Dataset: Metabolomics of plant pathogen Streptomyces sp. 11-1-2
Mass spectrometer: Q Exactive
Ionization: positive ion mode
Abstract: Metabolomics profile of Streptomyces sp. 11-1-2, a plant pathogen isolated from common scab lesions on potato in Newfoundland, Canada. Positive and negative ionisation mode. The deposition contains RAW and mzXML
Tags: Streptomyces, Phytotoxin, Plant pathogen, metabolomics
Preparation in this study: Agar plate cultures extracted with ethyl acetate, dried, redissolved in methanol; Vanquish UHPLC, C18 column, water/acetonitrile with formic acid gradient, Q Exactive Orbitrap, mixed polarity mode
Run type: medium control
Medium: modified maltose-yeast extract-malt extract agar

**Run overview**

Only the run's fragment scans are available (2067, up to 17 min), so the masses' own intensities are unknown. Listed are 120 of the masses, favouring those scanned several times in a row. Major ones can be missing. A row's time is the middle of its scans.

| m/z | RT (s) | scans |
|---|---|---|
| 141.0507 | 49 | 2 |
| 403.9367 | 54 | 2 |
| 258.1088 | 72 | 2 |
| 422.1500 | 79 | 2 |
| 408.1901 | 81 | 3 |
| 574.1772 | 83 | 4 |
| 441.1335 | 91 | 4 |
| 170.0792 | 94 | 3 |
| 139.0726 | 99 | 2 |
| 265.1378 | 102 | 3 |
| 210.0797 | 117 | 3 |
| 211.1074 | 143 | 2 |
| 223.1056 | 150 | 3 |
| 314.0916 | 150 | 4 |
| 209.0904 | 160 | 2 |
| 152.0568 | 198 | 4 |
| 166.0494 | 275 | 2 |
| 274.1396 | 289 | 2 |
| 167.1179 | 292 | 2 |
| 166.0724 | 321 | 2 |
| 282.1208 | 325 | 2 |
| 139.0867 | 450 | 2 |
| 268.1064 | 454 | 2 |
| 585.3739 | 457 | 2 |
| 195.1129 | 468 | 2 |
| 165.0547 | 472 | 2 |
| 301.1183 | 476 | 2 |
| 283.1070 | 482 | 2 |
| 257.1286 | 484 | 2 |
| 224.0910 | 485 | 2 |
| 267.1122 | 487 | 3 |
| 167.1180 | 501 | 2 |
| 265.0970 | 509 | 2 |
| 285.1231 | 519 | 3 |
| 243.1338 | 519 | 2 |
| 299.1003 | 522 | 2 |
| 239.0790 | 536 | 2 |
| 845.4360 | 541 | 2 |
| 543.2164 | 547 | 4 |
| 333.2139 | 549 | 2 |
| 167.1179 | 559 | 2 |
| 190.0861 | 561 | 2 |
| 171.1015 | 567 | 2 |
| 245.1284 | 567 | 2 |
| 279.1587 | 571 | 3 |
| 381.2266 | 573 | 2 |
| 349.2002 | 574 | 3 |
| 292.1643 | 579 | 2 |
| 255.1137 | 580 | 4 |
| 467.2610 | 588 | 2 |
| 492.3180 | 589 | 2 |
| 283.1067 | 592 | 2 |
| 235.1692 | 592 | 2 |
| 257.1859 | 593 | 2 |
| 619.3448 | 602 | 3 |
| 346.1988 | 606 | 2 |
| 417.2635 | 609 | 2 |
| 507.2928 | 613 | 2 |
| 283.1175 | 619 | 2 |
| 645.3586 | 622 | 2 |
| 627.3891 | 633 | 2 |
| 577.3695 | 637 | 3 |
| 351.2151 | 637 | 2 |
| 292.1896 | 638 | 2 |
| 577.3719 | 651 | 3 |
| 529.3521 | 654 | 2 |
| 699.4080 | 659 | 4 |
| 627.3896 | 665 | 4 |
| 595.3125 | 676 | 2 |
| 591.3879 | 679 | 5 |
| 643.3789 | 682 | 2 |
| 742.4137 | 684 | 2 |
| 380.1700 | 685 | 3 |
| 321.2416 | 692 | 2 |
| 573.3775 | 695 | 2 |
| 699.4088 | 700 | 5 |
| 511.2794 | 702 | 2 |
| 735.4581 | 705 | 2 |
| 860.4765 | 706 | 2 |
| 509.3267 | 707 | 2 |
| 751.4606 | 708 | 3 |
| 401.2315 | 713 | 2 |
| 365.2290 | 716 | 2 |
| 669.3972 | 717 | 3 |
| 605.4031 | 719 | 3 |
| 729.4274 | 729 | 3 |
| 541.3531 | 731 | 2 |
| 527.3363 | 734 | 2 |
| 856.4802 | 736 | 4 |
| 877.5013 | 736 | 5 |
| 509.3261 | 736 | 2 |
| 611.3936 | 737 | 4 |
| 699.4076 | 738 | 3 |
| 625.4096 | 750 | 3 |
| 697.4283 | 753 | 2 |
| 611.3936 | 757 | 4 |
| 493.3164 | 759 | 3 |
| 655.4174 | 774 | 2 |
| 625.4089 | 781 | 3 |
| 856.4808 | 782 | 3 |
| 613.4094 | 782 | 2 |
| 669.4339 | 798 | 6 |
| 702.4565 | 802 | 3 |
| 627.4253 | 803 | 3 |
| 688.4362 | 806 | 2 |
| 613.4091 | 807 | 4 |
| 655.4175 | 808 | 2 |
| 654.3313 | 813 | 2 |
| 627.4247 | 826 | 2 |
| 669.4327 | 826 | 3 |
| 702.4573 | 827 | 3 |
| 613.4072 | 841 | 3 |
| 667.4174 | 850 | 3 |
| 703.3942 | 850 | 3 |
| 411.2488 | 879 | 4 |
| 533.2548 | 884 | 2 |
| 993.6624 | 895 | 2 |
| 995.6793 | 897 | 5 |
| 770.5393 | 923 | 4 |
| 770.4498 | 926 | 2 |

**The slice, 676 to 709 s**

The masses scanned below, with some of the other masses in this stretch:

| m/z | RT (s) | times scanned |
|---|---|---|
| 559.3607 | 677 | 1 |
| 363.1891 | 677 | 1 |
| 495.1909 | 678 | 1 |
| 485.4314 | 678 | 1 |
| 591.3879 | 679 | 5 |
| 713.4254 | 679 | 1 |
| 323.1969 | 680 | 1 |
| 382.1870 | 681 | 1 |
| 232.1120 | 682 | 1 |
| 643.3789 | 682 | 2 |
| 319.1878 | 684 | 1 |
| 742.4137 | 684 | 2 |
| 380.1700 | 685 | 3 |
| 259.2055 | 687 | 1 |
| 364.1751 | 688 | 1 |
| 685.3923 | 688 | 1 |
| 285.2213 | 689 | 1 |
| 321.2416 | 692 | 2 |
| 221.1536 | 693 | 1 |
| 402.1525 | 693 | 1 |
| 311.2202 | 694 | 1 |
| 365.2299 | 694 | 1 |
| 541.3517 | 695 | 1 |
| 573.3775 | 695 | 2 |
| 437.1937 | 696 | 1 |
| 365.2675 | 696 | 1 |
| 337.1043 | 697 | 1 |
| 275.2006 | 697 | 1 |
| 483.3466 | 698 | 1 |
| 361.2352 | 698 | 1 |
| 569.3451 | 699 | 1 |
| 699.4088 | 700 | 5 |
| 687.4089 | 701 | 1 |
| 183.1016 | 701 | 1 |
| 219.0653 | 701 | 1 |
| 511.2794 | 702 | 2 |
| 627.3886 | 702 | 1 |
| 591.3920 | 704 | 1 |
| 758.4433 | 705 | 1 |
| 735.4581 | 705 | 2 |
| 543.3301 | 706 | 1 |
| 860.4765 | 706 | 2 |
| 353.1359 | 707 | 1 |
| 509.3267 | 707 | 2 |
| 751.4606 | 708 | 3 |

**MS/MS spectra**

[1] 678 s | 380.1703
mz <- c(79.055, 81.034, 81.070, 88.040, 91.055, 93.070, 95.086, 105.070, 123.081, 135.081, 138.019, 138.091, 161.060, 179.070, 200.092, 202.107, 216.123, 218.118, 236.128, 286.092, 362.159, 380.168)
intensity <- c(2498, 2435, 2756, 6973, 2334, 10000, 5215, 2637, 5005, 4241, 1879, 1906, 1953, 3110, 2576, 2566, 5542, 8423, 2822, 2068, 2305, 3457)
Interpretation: Peaks explained: 218.118 C13H16NO2+, 216.123 C10H18NO4+, 93.070 C7H9+, 88.040 C3H6NO2+. C19H26NO7+; most likely C19H25NO7 as [M+H]+. No structure assigned. (p = 0.78)

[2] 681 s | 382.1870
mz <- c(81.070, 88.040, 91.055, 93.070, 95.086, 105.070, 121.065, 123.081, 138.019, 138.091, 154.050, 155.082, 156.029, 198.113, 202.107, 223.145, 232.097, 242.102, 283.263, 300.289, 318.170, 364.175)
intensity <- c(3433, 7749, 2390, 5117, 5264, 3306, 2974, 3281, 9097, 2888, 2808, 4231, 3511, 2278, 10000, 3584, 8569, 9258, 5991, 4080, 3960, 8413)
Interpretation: C19H28NO7+; most likely C19H27NO7 as [M+H]+. No structure assigned. (p = 0.93)

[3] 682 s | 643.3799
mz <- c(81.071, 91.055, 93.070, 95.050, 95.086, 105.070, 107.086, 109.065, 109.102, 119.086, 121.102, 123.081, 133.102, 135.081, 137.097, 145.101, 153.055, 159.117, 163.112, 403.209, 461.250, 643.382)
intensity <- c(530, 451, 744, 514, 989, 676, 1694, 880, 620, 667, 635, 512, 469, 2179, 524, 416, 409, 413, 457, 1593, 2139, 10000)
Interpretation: Ranked ion formulas (unconfirmed): C32H55N2O11+, score 0.36. By mass alone: 135.081 C9H11O+, 109.065 C7H9O+, 107.086 C8H11+, 95.086 C7H11+, 93.070 C7H9+.

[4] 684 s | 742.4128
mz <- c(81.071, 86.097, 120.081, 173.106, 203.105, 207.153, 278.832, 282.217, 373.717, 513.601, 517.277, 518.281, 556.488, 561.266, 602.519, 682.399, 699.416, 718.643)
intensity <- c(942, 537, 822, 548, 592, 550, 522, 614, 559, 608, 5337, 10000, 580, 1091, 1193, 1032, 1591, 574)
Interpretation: By mass alone: 120.081 C8H10N+, 81.071 C6H9+.

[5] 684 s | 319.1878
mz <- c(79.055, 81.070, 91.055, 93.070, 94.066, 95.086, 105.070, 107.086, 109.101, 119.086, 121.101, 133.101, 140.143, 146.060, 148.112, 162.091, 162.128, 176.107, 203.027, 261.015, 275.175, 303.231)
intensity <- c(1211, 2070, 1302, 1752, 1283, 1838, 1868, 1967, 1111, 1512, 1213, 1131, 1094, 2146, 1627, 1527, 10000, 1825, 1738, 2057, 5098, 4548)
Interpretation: By mass alone: 162.128 C11H16N+, 107.086 C8H11+, 105.070 C8H9+, 95.086 C7H11+, 81.070 C6H9+.

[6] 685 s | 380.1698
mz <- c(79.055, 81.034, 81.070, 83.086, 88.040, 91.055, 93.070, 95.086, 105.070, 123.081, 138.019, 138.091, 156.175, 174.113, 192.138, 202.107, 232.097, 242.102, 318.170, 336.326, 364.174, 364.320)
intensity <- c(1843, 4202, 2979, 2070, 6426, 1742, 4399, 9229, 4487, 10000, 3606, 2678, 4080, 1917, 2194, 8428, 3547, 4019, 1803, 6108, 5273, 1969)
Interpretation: Assigned product ions: 123.081 C8H11O+, 95.086 C7H11+. C19H26NO7+; most likely C19H25NO7 as [M+H]+. No structure assigned. (p = 0.83)

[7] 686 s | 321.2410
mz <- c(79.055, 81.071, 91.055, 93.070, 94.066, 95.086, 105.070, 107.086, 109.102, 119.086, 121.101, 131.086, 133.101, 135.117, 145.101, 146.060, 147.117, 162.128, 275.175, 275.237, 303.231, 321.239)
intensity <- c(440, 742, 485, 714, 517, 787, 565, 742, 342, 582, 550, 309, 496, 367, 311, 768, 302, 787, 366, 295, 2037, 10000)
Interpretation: Losses from the precursor: H2O to 303.231, CH2O2 to 275.237. By mass alone: 119.086 C9H11+, 107.086 C8H11+, 95.086 C7H11+, 93.070 C7H9+, 81.071 C6H9+.

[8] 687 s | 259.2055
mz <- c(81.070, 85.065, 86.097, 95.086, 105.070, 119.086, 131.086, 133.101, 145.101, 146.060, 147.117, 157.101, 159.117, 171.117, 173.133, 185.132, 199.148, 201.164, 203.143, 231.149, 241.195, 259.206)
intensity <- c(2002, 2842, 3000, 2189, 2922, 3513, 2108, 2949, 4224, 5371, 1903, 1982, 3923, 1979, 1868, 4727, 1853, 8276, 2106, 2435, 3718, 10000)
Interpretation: Losses from the precursor: H2O to 241.195, C4H8 to 203.143. By mass alone: 159.117 C12H15+, 145.101 C11H13+, 133.101 C10H13+, 119.086 C9H11+, 105.070 C8H9+.

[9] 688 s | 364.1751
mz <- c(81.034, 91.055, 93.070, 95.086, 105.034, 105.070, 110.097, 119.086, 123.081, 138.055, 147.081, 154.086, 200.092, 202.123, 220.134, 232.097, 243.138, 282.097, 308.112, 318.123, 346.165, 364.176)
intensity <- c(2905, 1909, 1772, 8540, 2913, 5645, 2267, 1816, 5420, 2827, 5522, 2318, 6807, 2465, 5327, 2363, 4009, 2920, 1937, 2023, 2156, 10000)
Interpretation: Assigned ions: 220.134 C13H18NO2+, 200.092 C9H14NO4+, 147.081 C10H11O+, 123.081 C8H11O+, 105.070 C8H9+, 95.086 C7H11+. The ion is C19H26NO6+. (p = 0.99)

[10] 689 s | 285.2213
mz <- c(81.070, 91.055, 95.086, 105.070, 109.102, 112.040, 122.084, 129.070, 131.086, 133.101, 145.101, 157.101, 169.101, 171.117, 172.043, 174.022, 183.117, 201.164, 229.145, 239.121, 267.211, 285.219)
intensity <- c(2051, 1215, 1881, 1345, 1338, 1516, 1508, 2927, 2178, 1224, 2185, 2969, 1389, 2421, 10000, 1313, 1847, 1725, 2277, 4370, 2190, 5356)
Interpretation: Losses from the precursor: H2O to 267.211. By mass alone: 171.117 C13H15+, 157.101 C12H13+, 145.101 C11H13+, 131.086 C10H11+, 129.070 C10H9+.

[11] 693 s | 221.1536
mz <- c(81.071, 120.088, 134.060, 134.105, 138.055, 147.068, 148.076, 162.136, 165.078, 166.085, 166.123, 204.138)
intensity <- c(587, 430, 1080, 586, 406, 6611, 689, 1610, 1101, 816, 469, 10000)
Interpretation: Tentative composition C14H21O2+. This spectrum alone may not be enough to confirm it. Much of the strong signal is not assigned to this ion.

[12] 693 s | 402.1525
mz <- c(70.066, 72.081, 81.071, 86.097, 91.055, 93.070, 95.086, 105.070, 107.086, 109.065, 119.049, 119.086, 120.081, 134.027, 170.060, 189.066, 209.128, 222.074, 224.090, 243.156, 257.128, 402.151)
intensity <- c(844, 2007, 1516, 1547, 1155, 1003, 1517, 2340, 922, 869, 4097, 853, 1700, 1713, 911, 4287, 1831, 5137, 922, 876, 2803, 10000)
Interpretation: By mass alone: 120.081 C8H10N+, 105.070 C8H9+, 95.086 C7H11+, 86.097 C5H12N+, 72.081 C4H10N+. Often a marker: 120.081 (phenylalanine immonium), 86.097 (leucine or isoleucine immonium); isomers are possible.

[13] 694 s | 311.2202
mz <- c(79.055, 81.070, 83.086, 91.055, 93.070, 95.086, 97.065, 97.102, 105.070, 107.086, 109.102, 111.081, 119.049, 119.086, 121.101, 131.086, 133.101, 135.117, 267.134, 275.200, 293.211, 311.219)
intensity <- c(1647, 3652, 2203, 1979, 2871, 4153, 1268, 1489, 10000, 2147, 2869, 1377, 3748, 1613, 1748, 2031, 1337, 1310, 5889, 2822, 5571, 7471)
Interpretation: Losses from the precursor: H2O to 293.211, 2 H2O to 275.200. By mass alone: 109.102 C8H13+, 105.070 C8H9+, 95.086 C7H11+, 93.070 C7H9+, 81.070 C6H9+.

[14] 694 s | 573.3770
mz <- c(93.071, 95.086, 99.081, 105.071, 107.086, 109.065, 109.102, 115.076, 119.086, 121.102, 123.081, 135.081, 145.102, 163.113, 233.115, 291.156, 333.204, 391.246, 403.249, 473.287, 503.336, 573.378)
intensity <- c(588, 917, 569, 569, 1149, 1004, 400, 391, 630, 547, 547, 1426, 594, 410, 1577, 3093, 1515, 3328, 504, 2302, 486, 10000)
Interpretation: Tentative composition C32H54NaO7+. This ion alone may not settle the call. (p = 0.68)

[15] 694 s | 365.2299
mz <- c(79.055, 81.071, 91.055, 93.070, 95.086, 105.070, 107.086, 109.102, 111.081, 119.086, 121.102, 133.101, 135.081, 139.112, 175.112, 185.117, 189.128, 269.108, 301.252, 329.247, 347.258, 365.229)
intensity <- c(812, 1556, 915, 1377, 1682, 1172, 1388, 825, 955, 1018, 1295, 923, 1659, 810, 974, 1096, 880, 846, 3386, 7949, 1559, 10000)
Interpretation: By mass alone: 135.081 C9H11O+, 107.086 C8H11+, 95.086 C7H11+, 93.070 C7H9+, 81.071 C6H9+.

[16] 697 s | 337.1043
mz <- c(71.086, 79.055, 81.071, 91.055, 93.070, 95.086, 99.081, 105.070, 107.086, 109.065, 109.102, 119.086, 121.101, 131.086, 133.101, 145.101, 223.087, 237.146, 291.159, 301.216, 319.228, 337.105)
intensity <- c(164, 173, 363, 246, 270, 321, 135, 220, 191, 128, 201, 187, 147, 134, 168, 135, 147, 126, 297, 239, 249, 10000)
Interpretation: Peaks explained: 95.086 C7H11+, 93.070 C7H9+, 91.055 C7H7+, 81.071 C6H9+. Tentative composition C18H18NaO5+. (p = 0.58)

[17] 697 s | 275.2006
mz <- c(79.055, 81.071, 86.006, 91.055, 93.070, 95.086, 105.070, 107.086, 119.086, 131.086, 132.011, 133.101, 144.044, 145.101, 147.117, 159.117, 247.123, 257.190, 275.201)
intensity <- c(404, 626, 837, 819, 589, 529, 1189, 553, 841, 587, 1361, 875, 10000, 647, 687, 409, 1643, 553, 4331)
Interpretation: The ion is C18H27O2+. Much of the strong signal is not assigned to this ion.

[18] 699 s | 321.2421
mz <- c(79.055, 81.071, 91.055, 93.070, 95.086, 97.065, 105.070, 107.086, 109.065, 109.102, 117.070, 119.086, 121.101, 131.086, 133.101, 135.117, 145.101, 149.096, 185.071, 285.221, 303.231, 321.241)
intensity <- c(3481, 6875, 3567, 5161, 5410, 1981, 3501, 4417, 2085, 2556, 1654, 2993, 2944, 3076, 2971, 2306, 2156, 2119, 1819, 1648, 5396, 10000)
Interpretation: Peaks explained: 303.231 C20H31O2+, 95.086 C7H11+, 81.071 C6H9+. Formula C20H32O3, ion [M+H]+. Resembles 6-Oxocativic acid (CC1=CC(=O)C2C(C)(C)CCCC2(C)C1CCC(C)CC(=O)O) but not peak for peak; possibly an isomer. The spectrum does not separate it from CC1=C(CCC(C)CC(=O)O)C2(C)CCCC(C)(C)C2C(=O)C1.

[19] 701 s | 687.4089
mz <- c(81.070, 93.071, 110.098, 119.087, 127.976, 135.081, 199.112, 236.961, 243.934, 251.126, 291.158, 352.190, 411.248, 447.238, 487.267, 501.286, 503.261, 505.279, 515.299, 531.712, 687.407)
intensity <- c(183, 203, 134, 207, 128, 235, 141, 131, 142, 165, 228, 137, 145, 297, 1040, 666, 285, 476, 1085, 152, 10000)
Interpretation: By mass alone: 135.081 C9H11O+, 93.071 C7H9+, 81.070 C6H9+.

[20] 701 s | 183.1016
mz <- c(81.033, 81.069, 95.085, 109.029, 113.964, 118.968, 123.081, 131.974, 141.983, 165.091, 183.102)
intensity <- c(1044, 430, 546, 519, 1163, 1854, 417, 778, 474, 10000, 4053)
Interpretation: Assigned product ions: 165.091 C10H13O2+, 123.081 C8H11O+, 109.029 C6H5O2+, 95.085 C7H11+, 81.069 C6H9+, 81.033 C5H5O+. C10H15O3+; most likely C10H14O3 as [M+H]+. No structure assigned. (p = 0.86)

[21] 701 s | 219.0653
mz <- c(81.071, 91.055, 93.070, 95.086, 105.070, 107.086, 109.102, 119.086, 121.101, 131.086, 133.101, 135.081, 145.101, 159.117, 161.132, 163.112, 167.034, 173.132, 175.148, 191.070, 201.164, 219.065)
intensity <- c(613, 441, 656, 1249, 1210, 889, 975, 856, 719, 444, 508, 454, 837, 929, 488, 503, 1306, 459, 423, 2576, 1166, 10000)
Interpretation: The ion is C12H11O4+.

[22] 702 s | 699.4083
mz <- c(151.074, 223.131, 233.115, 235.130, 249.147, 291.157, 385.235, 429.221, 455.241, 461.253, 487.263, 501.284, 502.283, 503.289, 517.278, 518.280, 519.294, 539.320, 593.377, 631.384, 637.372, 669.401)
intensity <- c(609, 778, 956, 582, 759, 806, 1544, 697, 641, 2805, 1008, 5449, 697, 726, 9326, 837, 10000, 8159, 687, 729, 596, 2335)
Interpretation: No annotation.

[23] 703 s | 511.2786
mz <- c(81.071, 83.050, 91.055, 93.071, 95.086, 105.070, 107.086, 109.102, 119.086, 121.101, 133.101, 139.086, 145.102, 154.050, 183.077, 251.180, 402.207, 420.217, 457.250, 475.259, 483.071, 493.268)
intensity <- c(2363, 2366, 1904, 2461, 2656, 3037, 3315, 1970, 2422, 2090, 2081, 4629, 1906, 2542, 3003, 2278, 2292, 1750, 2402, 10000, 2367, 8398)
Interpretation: Peaks explained: 475.259 C29H35N2O4+, 139.086 C7H11N2O+, 107.086 C8H11+. C29H39N2O6+; most likely C29H38N2O6 as [M+H]+. No structure assigned. (p = 0.96)

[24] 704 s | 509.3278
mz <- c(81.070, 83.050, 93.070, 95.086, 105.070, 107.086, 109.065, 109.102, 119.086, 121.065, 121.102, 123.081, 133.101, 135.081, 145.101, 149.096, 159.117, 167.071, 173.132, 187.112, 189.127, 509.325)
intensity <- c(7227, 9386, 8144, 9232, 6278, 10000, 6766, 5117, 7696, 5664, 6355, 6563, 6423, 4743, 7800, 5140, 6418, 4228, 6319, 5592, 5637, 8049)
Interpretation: Fragment formulas: 145.101 C11H13+, 119.086 C9H11+, 107.086 C8H11+, 95.086 C7H11+, 93.070 C7H9+, 83.050 C5H7O+. Tentative composition C32H45O5+. (p = 0.79)

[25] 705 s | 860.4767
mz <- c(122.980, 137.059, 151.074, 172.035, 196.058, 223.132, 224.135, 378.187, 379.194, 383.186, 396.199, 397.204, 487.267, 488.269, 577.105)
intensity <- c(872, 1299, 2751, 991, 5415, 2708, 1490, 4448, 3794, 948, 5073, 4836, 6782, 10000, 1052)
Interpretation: Fragment formulas: 487.267 C26H40NaO7+, 396.199 C18H31NNaO7+, 196.058 C7H11NNaO4+. The ion is C44H71NNaO14+. (p = 0.99) Class: Macrolides and analogues.

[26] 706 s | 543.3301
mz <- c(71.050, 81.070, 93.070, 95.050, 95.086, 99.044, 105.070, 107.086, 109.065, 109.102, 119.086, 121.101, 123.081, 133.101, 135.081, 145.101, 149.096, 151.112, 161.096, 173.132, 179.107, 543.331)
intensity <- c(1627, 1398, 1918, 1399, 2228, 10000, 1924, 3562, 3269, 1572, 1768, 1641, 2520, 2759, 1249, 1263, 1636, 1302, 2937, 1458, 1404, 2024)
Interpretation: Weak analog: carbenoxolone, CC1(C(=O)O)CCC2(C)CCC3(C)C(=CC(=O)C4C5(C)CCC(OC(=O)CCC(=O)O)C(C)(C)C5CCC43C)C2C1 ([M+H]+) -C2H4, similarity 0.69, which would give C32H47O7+. Ranked ion formulas (unconfirmed): C32H47O7+, score 0.25. By mass alone: 133.101 C10H13+, 123.081 C8H11O+, 109.065 C7H9O+, 107.086 C8H11+, 99.044 C5H7O2+.

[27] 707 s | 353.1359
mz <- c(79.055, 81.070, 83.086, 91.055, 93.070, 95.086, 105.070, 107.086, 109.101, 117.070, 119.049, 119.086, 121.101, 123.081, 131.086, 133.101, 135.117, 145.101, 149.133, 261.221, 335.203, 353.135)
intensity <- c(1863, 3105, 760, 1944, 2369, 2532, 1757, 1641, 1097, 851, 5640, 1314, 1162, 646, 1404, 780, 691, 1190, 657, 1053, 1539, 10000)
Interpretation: Assigned product ions: 119.049 C8H7O+, 95.086 C7H11+, 93.070 C7H9+, 91.055 C7H7+, 81.070 C6H9+, 79.055 C6H7+. C19H22NaO5+; most likely C19H22O5 as [M+Na]+. No structure assigned. (p = 0.83)

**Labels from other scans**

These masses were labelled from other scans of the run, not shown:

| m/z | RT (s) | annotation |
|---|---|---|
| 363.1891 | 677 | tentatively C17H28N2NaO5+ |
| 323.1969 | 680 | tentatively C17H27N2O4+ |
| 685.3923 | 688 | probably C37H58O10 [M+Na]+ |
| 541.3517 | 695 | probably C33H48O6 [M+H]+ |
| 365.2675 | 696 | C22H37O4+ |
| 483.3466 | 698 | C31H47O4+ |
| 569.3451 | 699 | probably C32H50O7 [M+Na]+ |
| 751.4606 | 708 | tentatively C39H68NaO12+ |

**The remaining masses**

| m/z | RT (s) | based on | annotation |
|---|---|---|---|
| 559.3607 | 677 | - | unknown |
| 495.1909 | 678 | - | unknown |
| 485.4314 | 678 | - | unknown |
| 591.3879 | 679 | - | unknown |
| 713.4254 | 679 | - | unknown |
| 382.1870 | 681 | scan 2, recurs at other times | probably C19H27NO7 [M+H]+ (perhaps background, or a peak's tail) |
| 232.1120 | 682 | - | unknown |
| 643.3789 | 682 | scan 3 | unknown |
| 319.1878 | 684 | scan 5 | unknown |
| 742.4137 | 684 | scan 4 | unknown |
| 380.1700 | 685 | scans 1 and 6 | probably C19H25NO7 [M+H]+ |
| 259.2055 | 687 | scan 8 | unknown |
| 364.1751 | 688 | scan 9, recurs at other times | C19H26NO6+ (perhaps background, or a peak's tail) |
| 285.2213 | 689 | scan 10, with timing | probably [M+H-2H2O]+ of the molecule that gives 321.2416 (tentatively 6-Oxocativic acid or an isomer) |
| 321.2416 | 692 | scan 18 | tentatively 6-Oxocativic acid or an isomer, C20H32O3 [M+H]+ |
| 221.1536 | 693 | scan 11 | tentatively C14H21O2+ (the spectrum may be mixed) |
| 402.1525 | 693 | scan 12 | unknown |
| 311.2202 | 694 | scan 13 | unknown |
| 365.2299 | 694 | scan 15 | unknown |
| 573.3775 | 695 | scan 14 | tentatively C32H54NaO7+ |
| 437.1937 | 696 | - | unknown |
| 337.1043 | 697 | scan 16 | tentatively C18H18NaO5+ |
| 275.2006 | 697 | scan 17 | probably C18H27O2+ (the spectrum may be mixed) |
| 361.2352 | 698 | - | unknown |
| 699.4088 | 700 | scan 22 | unknown |
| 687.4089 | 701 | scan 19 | unknown |
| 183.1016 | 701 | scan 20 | probably C10H14O3 [M+H]+ |
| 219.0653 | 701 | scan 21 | probably C12H11O4+ |
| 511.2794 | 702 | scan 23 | probably C29H38N2O6 [M+H]+ |
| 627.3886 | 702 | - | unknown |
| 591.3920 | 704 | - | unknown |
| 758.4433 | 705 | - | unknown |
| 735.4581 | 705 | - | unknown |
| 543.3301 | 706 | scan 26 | unknown |
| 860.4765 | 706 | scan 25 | C44H71NNaO14+ |
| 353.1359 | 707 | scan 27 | probably C19H22O5 [M+Na]+ |
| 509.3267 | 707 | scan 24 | tentatively C32H45O5+ |

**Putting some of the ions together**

- At 692 s, 2 masses probably come from one molecule, tentatively 6-Oxocativic acid or an isomer (C20H32O3): 321.2416 [M+H]+ and 285.2213 [M+H-2H2O]+.